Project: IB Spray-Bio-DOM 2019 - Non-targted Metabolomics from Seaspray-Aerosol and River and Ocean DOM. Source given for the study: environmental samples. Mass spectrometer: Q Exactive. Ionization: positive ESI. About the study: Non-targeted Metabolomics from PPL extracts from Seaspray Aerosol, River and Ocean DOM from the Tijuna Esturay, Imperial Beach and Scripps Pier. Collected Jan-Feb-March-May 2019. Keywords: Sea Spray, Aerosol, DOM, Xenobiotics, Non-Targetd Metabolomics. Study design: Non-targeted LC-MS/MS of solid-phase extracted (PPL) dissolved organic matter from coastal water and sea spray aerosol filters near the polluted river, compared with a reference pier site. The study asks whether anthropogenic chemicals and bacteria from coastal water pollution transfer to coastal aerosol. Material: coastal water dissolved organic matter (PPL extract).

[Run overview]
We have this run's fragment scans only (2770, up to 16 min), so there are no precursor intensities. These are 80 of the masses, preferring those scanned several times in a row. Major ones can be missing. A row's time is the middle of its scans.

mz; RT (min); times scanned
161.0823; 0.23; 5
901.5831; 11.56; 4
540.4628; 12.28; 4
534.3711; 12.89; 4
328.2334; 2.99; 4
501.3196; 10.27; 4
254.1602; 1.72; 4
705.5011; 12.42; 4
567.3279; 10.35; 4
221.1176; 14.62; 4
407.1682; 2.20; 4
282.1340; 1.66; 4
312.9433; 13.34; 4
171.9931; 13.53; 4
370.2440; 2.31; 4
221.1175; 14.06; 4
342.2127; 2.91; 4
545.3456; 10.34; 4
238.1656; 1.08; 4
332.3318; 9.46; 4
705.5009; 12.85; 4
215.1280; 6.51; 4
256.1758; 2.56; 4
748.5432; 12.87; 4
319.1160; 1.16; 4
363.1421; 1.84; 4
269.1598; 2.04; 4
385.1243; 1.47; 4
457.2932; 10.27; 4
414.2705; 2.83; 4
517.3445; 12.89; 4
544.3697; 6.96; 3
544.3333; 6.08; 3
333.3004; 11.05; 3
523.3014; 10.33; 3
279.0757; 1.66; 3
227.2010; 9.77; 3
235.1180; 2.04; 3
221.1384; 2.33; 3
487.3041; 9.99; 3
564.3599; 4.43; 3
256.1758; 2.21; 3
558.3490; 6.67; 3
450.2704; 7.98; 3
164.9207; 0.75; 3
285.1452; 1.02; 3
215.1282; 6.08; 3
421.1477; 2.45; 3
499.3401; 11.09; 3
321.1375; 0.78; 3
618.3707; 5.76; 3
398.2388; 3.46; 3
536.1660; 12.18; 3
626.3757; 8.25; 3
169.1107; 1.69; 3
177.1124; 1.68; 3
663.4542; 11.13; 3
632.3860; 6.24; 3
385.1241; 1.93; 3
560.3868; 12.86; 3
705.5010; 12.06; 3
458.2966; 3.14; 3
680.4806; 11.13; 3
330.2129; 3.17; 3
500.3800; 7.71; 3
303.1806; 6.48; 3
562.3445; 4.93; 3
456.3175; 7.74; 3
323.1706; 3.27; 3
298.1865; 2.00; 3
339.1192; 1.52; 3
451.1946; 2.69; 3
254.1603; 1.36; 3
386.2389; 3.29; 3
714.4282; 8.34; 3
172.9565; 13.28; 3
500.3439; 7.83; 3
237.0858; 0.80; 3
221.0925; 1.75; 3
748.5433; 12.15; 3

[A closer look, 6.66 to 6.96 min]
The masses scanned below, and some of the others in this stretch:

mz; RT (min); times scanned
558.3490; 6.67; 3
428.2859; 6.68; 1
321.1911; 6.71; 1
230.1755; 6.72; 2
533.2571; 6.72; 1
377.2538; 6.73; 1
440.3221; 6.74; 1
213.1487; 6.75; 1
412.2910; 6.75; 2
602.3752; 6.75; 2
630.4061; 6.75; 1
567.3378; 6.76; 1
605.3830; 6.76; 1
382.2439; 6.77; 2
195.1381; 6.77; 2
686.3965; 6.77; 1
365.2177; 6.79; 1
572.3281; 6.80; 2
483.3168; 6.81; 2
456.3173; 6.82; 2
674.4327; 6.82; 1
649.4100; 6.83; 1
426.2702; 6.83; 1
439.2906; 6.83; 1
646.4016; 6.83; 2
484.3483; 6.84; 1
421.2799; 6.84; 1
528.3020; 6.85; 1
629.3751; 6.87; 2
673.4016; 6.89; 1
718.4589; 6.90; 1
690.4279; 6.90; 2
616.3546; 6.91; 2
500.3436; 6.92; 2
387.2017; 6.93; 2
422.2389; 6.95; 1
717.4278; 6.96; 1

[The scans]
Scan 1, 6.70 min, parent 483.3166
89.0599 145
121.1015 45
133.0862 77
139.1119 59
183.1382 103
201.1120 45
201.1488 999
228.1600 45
Ion formula probably C23H47O10+. This ion alone may not settle the call.
Peak formulas, by exact mass:
- m/z 89.0599 C4H9O2+
- m/z 121.1015 C9H13+
- m/z 139.1119 C9H15O+
- m/z 183.1382 C11H19O2+
- m/z 201.1120 C10H17O4+
- m/z 201.1488 C11H21O3+

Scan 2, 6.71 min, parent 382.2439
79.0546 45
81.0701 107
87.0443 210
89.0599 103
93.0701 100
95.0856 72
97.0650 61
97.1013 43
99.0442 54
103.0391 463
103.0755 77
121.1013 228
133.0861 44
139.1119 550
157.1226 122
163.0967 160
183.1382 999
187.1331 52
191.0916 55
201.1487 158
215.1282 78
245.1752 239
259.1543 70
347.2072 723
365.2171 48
C17H36NO8+; most likely C17H32O8 as [M+NH4]+. No structure assigned.
Peak formulas, by exact mass:
- m/z 79.0546 C6H7+
- m/z 81.0701 C6H9+
- m/z 87.0443 C4H7O2+
- m/z 89.0599 C4H9O2+
- m/z 93.0701 C7H9+
- m/z 95.0856 C7H11+
- m/z 97.0650 C6H9O+
- m/z 97.1013 C7H13+
- m/z 99.0442 C5H7O2+
- m/z 103.0391 C4H7O3+
- m/z 103.0755 C5H11O2+
- m/z 121.1013 C9H13+
- m/z 139.1119 C9H15O+
- m/z 157.1226 C9H17O2+
- m/z 163.0967 C7H15O4+
- m/z 183.1382 C11H19O2+
- m/z 187.1331 C10H19O3+
- m/z 191.0916 C8H15O5+
- m/z 201.1487 C11H21O3+
- m/z 245.1752 C13H25O4+
- m/z 347.2072 C17H31O7+ (H2O + NH3 lost)
- m/z 365.2171 C17H33O8+ (NH3 lost)

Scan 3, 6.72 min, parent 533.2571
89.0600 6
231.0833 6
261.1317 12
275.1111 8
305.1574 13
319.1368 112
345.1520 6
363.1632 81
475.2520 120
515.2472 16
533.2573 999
C23H42NaO12+; most likely C23H42O12 as [M+Na]+. No structure assigned. Likely class: Carboxylic acids and derivatives.
Peak formulas, by exact mass:
- m/z 89.0600 C4H9O2+
- m/z 261.1317 C10H22NaO6+
- m/z 275.1111 C10H20NaO7+
- m/z 305.1574 C12H26NaO7+
- m/z 319.1368 C12H24NaO8+
- m/z 345.1520 C14H26NaO8+
- m/z 363.1632 C14H28NaO9+
- m/z 475.2520 C21H40NaO10+ (C2H2O2 lost)
- m/z 515.2472 C23H40NaO11+ (H2O lost)
- m/z 533.2573 C23H42NaO12+ precursor

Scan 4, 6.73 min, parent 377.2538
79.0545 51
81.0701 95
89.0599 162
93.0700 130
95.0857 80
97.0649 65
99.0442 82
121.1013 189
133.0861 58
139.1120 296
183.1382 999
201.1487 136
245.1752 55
The ion is C19H37O7+. This ion alone may not settle the call.
Peak formulas, by exact mass:
- m/z 79.0545 C6H7+
- m/z 81.0701 C6H9+
- m/z 89.0599 C4H9O2+
- m/z 93.0700 C7H9+
- m/z 95.0857 C7H11+
- m/z 97.0649 C6H9O+
- m/z 99.0442 C5H7O2+
- m/z 121.1013 C9H13+
- m/z 139.1120 C9H15O+
- m/z 183.1382 C11H19O2+
- m/z 201.1487 C11H21O3+
- m/z 245.1752 C13H25O4+

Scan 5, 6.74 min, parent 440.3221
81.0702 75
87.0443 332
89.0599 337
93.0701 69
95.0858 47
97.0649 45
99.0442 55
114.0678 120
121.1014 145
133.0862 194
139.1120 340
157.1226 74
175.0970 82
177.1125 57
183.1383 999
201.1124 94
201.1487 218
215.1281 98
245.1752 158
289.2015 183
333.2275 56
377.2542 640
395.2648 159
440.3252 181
C21H46NO8+; most likely C21H42O8 as [M+NH4]+. No structure assigned.
Peak formulas, by exact mass:
- m/z 81.0702 C6H9+
- m/z 87.0443 C4H7O2+
- m/z 89.0599 C4H9O2+
- m/z 93.0701 C7H9+
- m/z 95.0858 C7H11+
- m/z 97.0649 C6H9O+
- m/z 99.0442 C5H7O2+
- m/z 121.1014 C9H13+
- m/z 139.1120 C9H15O+
- m/z 157.1226 C9H17O2+
- m/z 175.0970 C8H15O4+
- m/z 183.1383 C11H19O2+
- m/z 201.1124 C10H17O4+
- m/z 201.1487 C11H21O3+
- m/z 215.1281 C11H19O4+
- m/z 377.2542 C19H37O7+
- m/z 395.2648 C19H39O8+ (C2H7N lost)
- m/z 440.3252 C21H46NO8+ precursor

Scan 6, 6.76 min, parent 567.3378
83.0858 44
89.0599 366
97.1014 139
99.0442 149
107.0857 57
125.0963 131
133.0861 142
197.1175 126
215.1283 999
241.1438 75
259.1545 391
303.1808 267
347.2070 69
C27H51O12+; most likely C27H50O12 as [M+H]+. No structure assigned.
Peak formulas, by exact mass:
- m/z 83.0858 C6H11+
- m/z 89.0599 C4H9O2+
- m/z 97.1014 C7H13+
- m/z 99.0442 C5H7O2+
- m/z 107.0857 C8H11+
- m/z 125.0963 C8H13O+
- m/z 197.1175 C11H17O3+
- m/z 215.1283 C11H19O4+
- m/z 241.1438 C13H21O4+
- m/z 259.1545 C13H23O5+
- m/z 303.1808 C15H27O6+
- m/z 347.2070 C17H31O7+

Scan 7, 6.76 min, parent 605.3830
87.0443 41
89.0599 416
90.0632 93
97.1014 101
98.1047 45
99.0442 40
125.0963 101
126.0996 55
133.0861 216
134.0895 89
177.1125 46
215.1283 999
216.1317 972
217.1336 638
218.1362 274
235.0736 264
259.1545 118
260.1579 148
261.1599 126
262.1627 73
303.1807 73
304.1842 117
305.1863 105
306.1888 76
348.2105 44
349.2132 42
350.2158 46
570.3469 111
Mass differences fit H2O + NH3 to 570.3469. Fragments with one fitting formula: 125.0963 C8H13O+, 97.1014 C7H13+, 89.0599 C4H9O2+. Often a marker: 89.0599 (polyethylene glycol unit); isomers are possible.

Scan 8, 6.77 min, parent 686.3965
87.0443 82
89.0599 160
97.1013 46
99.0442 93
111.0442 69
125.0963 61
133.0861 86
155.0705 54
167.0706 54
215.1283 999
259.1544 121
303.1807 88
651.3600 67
C31H60NO15+; most likely C31H56O15 as [M+NH4]+. No structure assigned.
Peak formulas, by exact mass:
- m/z 87.0443 C4H7O2+
- m/z 89.0599 C4H9O2+
- m/z 97.1013 C7H13+
- m/z 99.0442 C5H7O2+
- m/z 111.0442 C6H7O2+
- m/z 125.0963 C8H13O+
- m/z 155.0705 C8H11O3+
- m/z 167.0706 C9H11O3+
- m/z 215.1283 C11H19O4+
- m/z 259.1544 C13H23O5+
- m/z 303.1807 C15H27O6+
- m/z 651.3600 C31H55O14+ (H2O + NH3 lost)

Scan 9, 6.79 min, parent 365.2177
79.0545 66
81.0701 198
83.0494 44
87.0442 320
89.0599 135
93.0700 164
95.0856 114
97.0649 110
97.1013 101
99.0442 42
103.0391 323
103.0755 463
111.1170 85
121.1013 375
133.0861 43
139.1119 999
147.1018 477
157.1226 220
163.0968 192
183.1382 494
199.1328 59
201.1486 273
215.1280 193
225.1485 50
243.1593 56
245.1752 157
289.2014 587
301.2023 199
Elutes with scan 2, and together they fit one molecule, C17H32O8, as [M+NH4]+ there and [M+H]+ here. That would make the ion C17H33O8+.
Peak formulas, by exact mass:
- m/z 79.0545 C6H7+
- m/z 81.0701 C6H9+
- m/z 83.0494 C5H7O+
- m/z 87.0442 C4H7O2+
- m/z 89.0599 C4H9O2+
- m/z 93.0700 C7H9+
- m/z 95.0856 C7H11+
- m/z 97.0649 C6H9O+
- m/z 97.1013 C7H13+
- m/z 99.0442 C5H7O2+
- m/z 103.0391 C4H7O3+
- m/z 103.0755 C5H11O2+
- m/z 111.1170 C8H15+
- m/z 121.1013 C9H13+
- m/z 139.1119 C9H15O+
- m/z 147.1018 C7H15O3+
- m/z 157.1226 C9H17O2+
- m/z 163.0968 C7H15O4+
- m/z 183.1382 C11H19O2+
- m/z 199.1328 C11H19O3+
- m/z 201.1486 C11H21O3+
- m/z 215.1280 C11H19O4+
- m/z 243.1593 C13H23O4+
- m/z 245.1752 C13H25O4+
- m/z 289.2014 C15H29O5+ (C2H4O3 lost)
- m/z 301.2023 C16H29O5+ (CH2O2 + H2O lost)

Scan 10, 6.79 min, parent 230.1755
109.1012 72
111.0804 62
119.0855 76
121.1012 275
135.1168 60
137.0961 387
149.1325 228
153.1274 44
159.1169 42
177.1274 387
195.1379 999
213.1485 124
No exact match. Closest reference: 2-((1S)-1-Hydroxypentyl)-4-methoxy-2,3-dihydropyran-6-one, CCCCC(O)C1CC(OC)=CC(=O)O1 ([M+NH4]+ 232.1543), shifted by -1.9793 (+CH2 -O). Formula C12H20O3, [M+NH4]+. The formula is firmer than the structure.
Peak formulas, by exact mass:
- m/z 109.1012 C8H13+
- m/z 111.0804 C7H11O+
- m/z 119.0855 C9H11+
- m/z 121.1012 C9H13+
- m/z 135.1168 C10H15+
- m/z 137.0961 C9H13O+
- m/z 149.1325 C11H17+
- m/z 153.1274 C10H17O+ (C2H7NO2 lost)
- m/z 177.1274 C12H17O+ (2 H2O + NH3 lost)
- m/z 195.1379 C12H19O2+ (H2O + NH3 lost)
- m/z 213.1485 C12H21O3+ (NH3 lost)

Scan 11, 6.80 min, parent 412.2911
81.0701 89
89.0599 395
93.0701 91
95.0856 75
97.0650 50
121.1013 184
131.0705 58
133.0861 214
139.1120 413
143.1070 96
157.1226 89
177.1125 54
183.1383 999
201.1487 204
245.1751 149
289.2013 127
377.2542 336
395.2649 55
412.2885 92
C19H42NO8+; most likely C19H38O8 as [M+NH4]+. No structure assigned.
Peak formulas, by exact mass:
- m/z 81.0701 C6H9+
- m/z 89.0599 C4H9O2+
- m/z 93.0701 C7H9+
- m/z 95.0856 C7H11+
- m/z 97.0650 C6H9O+
- m/z 121.1013 C9H13+
- m/z 131.0705 C6H11O3+
- m/z 139.1120 C9H15O+
- m/z 143.1070 C8H15O2+
- m/z 157.1226 C9H17O2+
- m/z 183.1383 C11H19O2+
- m/z 201.1487 C11H21O3+
- m/z 377.2542 C19H37O7+ (H2O + NH3 lost)
- m/z 395.2649 C19H39O8+ (NH3 lost)
- m/z 412.2885 C19H42NO8+ precursor

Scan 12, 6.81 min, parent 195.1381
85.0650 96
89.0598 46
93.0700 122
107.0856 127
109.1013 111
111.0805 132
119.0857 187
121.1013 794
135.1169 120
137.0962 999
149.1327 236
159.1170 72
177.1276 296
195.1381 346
Comes out with scan 10, and together they fit one molecule, C12H20O3, as [M+NH4]+ there and [M+H-H2O]+ here. The ion is then C12H19O2+.
Peak formulas, by exact mass:
- m/z 85.0650 C5H9O+
- m/z 93.0700 C7H9+
- m/z 107.0856 C8H11+ (C4H8O2 lost)
- m/z 109.1013 C8H13+ (C4H6O2 lost)
- m/z 111.0805 C7H11O+ (C5H8O lost)
- m/z 119.0857 C9H11+ (C3H8O2 lost)
- m/z 121.1013 C9H13+ (C3H6O2 lost)
- m/z 135.1169 C10H15+ (C2H4O2 lost)
- m/z 137.0962 C9H13O+ (C3H6O lost)
- m/z 149.1327 C11H17+ (CH2O2 lost)
- m/z 159.1170 C12H15+ (2 H2O lost)
- m/z 177.1276 C12H17O+ (H2O lost)
- m/z 195.1381 C12H19O2+ precursor

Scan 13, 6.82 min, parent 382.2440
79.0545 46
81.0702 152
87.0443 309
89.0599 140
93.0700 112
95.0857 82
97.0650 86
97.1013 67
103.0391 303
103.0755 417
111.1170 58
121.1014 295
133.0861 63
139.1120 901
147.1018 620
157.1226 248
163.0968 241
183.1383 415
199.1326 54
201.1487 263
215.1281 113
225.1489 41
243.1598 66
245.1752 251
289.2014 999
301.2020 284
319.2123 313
C17H36NO8+; most likely C17H32O8 as [M+NH4]+. No structure assigned.
Peak formulas, by exact mass:
- m/z 79.0545 C6H7+
- m/z 81.0702 C6H9+
- m/z 87.0443 C4H7O2+
- m/z 89.0599 C4H9O2+
- m/z 93.0700 C7H9+
- m/z 95.0857 C7H11+
- m/z 97.0650 C6H9O+
- m/z 97.1013 C7H13+
- m/z 103.0391 C4H7O3+
- m/z 103.0755 C5H11O2+
- m/z 111.1170 C8H15+
- m/z 121.1014 C9H13+
- m/z 139.1120 C9H15O+
- m/z 147.1018 C7H15O3+
- m/z 157.1226 C9H17O2+
- m/z 163.0968 C7H15O4+
- m/z 183.1383 C11H19O2+
- m/z 199.1326 C11H19O3+
- m/z 201.1487 C11H21O3+
- m/z 245.1752 C13H25O4+
- m/z 289.2014 C15H29O5+ (C2H7NO3 lost)
- m/z 301.2020 C16H29O5+
- m/z 319.2123 C16H31O6+ (CH5NO2 lost)

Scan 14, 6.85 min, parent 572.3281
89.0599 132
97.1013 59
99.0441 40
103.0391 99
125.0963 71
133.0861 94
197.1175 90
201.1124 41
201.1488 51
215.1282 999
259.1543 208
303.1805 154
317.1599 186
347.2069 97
C25H50NO13+; most likely C25H46O13 as [M+NH4]+. No structure assigned.
Peak formulas, by exact mass:
- m/z 89.0599 C4H9O2+
- m/z 97.1013 C7H13+
- m/z 99.0441 C5H7O2+
- m/z 103.0391 C4H7O3+
- m/z 125.0963 C8H13O+
- m/z 197.1175 C11H17O3+
- m/z 201.1124 C10H17O4+
- m/z 201.1488 C11H21O3+
- m/z 215.1282 C11H19O4+
- m/z 259.1543 C13H23O5+
- m/z 303.1805 C15H27O6+
- m/z 347.2069 C17H31O7+

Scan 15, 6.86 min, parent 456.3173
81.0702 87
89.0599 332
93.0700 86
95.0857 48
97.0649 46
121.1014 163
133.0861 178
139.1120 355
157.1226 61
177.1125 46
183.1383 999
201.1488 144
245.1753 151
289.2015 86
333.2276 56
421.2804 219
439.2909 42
C21H46NO9+; most likely C21H42O9 as [M+NH4]+. No structure assigned.
Ranked candidates for C21H42O9 [M+NH4]+:
- O=C(CCCCCCCCO)OCCOCCOCCOCCOCCOCCO (in silico): 7%
- O=C(O)CCCCCCCCOCCOCCOCCOCCOCCOCCO (in silico): 3%
- none of these: 90%
Peak formulas, by exact mass:
- m/z 81.0702 C6H9+
- m/z 89.0599 C4H9O2+
- m/z 93.0700 C7H9+
- m/z 95.0857 C7H11+
- m/z 97.0649 C6H9O+
- m/z 121.1014 C9H13+
- m/z 139.1120 C9H15O+
- m/z 157.1226 C9H17O2+
- m/z 183.1383 C11H19O2+
- m/z 201.1488 C11H21O3+
- m/z 245.1753 C13H25O4+
- m/z 421.2804 C21H41O8+ (H2O + NH3 lost)
- m/z 439.2909 C21H43O9+ (NH3 lost)

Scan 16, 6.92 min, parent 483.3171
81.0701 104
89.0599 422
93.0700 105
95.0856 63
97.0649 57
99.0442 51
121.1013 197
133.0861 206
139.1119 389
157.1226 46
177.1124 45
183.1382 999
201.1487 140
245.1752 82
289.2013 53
C23H47O10+; most likely C23H46O10 as [M+H]+. No structure assigned.
Peak formulas, by exact mass:
- m/z 81.0701 C6H9+
- m/z 89.0599 C4H9O2+
- m/z 93.0700 C7H9+
- m/z 95.0856 C7H11+
- m/z 97.0649 C6H9O+
- m/z 99.0442 C5H7O2+
- m/z 121.1013 C9H13+
- m/z 139.1119 C9H15O+
- m/z 157.1226 C9H17O2+
- m/z 183.1382 C11H19O2+
- m/z 201.1487 C11H21O3+
- m/z 245.1752 C13H25O4+
- m/z 289.2013 C15H29O5+

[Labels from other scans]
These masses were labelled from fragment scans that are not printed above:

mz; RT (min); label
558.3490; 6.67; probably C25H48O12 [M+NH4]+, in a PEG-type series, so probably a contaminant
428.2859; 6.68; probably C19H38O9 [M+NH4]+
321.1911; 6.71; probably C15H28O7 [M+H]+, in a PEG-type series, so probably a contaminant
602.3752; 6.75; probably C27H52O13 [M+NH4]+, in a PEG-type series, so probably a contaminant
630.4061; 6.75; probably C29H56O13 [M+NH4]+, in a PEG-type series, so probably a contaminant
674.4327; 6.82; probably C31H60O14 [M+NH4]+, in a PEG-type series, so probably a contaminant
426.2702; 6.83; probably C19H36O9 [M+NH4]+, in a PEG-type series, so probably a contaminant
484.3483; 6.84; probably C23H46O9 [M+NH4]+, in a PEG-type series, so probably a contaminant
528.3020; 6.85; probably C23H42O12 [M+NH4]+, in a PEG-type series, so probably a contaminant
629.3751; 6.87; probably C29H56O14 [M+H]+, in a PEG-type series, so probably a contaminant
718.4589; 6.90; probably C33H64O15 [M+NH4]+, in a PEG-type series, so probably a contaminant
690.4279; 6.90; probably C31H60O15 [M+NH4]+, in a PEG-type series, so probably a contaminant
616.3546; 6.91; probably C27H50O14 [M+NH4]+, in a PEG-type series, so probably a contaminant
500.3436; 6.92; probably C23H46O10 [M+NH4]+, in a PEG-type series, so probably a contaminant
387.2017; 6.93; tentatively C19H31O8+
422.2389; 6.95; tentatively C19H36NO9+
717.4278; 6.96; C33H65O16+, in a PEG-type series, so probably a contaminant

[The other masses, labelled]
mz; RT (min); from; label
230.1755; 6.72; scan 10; probably C12H20O3 [M+NH4]+
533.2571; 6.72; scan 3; probably C23H42O12 [M+Na]+
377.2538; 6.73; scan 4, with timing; probably [M+H-H2O]+ of the molecule that gives 412.2910 (C19H38O8), in a PEG-type series, so probably a contaminant
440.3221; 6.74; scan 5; probably C21H42O8 [M+NH4]+, in a PEG-type series, so probably a contaminant
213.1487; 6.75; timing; probably [M+H]+ of the molecule that gives 230.1755 (C12H20O3)
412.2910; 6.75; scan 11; probably C19H38O8 [M+NH4]+, in a PEG-type series, so probably a contaminant
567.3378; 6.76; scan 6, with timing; probably [M+H-H2O]+ of the molecule that gives 602.3752 (C27H52O13), in a PEG-type series, so probably a contaminant
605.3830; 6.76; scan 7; unassigned
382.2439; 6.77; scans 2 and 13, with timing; probably [M+NH4]+ of the molecule that gives 365.2177 (C17H32O8), in a PEG-type series, so probably a contaminant
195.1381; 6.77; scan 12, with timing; probably [M+H-H2O]+ of the molecule that gives 230.1755 (C12H20O3)
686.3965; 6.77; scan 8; probably C31H56O15 [M+NH4]+
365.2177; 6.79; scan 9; probably C17H32O8 [M+H]+, in a PEG-type series, so probably a contaminant
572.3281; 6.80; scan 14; probably C25H46O13 [M+NH4]+, in a PEG-type series, so probably a contaminant
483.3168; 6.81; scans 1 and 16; probably C23H46O10 [M+H]+, in a PEG-type series, so probably a contaminant
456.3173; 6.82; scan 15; probably C21H42O9 [M+NH4]+, in a PEG-type series, so probably a contaminant
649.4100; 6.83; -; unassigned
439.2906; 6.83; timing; probably [M+H]+ of the molecule that gives 456.3173 (C21H42O9), in a PEG-type series, so probably a contaminant
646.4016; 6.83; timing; probably [M+NH4]+ of the molecule that gives 629.3751 (C29H56O14), in a PEG-type series, so probably a contaminant
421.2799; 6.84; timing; probably [M+H-H2O]+ of the molecule that gives 456.3173 (C21H42O9), in a PEG-type series, so probably a contaminant
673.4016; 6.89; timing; probably [M+H]+ of the molecule that gives 690.4279 (C31H60O15), in a PEG-type series, so probably a contaminant

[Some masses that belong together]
- At 6.72 min, 3 masses probably come from one molecule, C12H20O3: 230.1755 [M+NH4]+, 213.1487 [M+H]+ and 195.1381 [M+H-H2O]+.
- At 6.75 min, 2 masses probably come from one molecule, C19H38O8, in a PEG-type series, so probably a contaminant: 412.2910 [M+NH4]+ and 377.2538 [M+H-H2O]+.
- At 6.75 min, 2 masses probably come from one molecule, C27H52O13, in a PEG-type series, so probably a contaminant: 602.3752 [M+NH4]+ and 567.3378 [M+H-H2O]+.
- At 6.79 min, 2 masses probably come from one molecule, C17H32O8, in a PEG-type series, so probably a contaminant: 365.2177 [M+H]+ and 382.2439 [M+NH4]+.
- At 6.82 min, 3 masses probably come from one molecule, C21H42O9, in a PEG-type series, so probably a contaminant: 456.3173 [M+NH4]+, 439.2906 [M+H]+ and 421.2799 [M+H-H2O]+.
- At 6.87 min, 2 masses probably come from one molecule, C29H56O14, in a PEG-type series, so probably a contaminant: 629.3751 [M+H]+ and 646.4016 [M+NH4]+.
- At 6.90 min, 2 masses probably come from one molecule, C31H60O15, in a PEG-type series, so probably a contaminant: 690.4279 [M+NH4]+ and 673.4016 [M+H]+.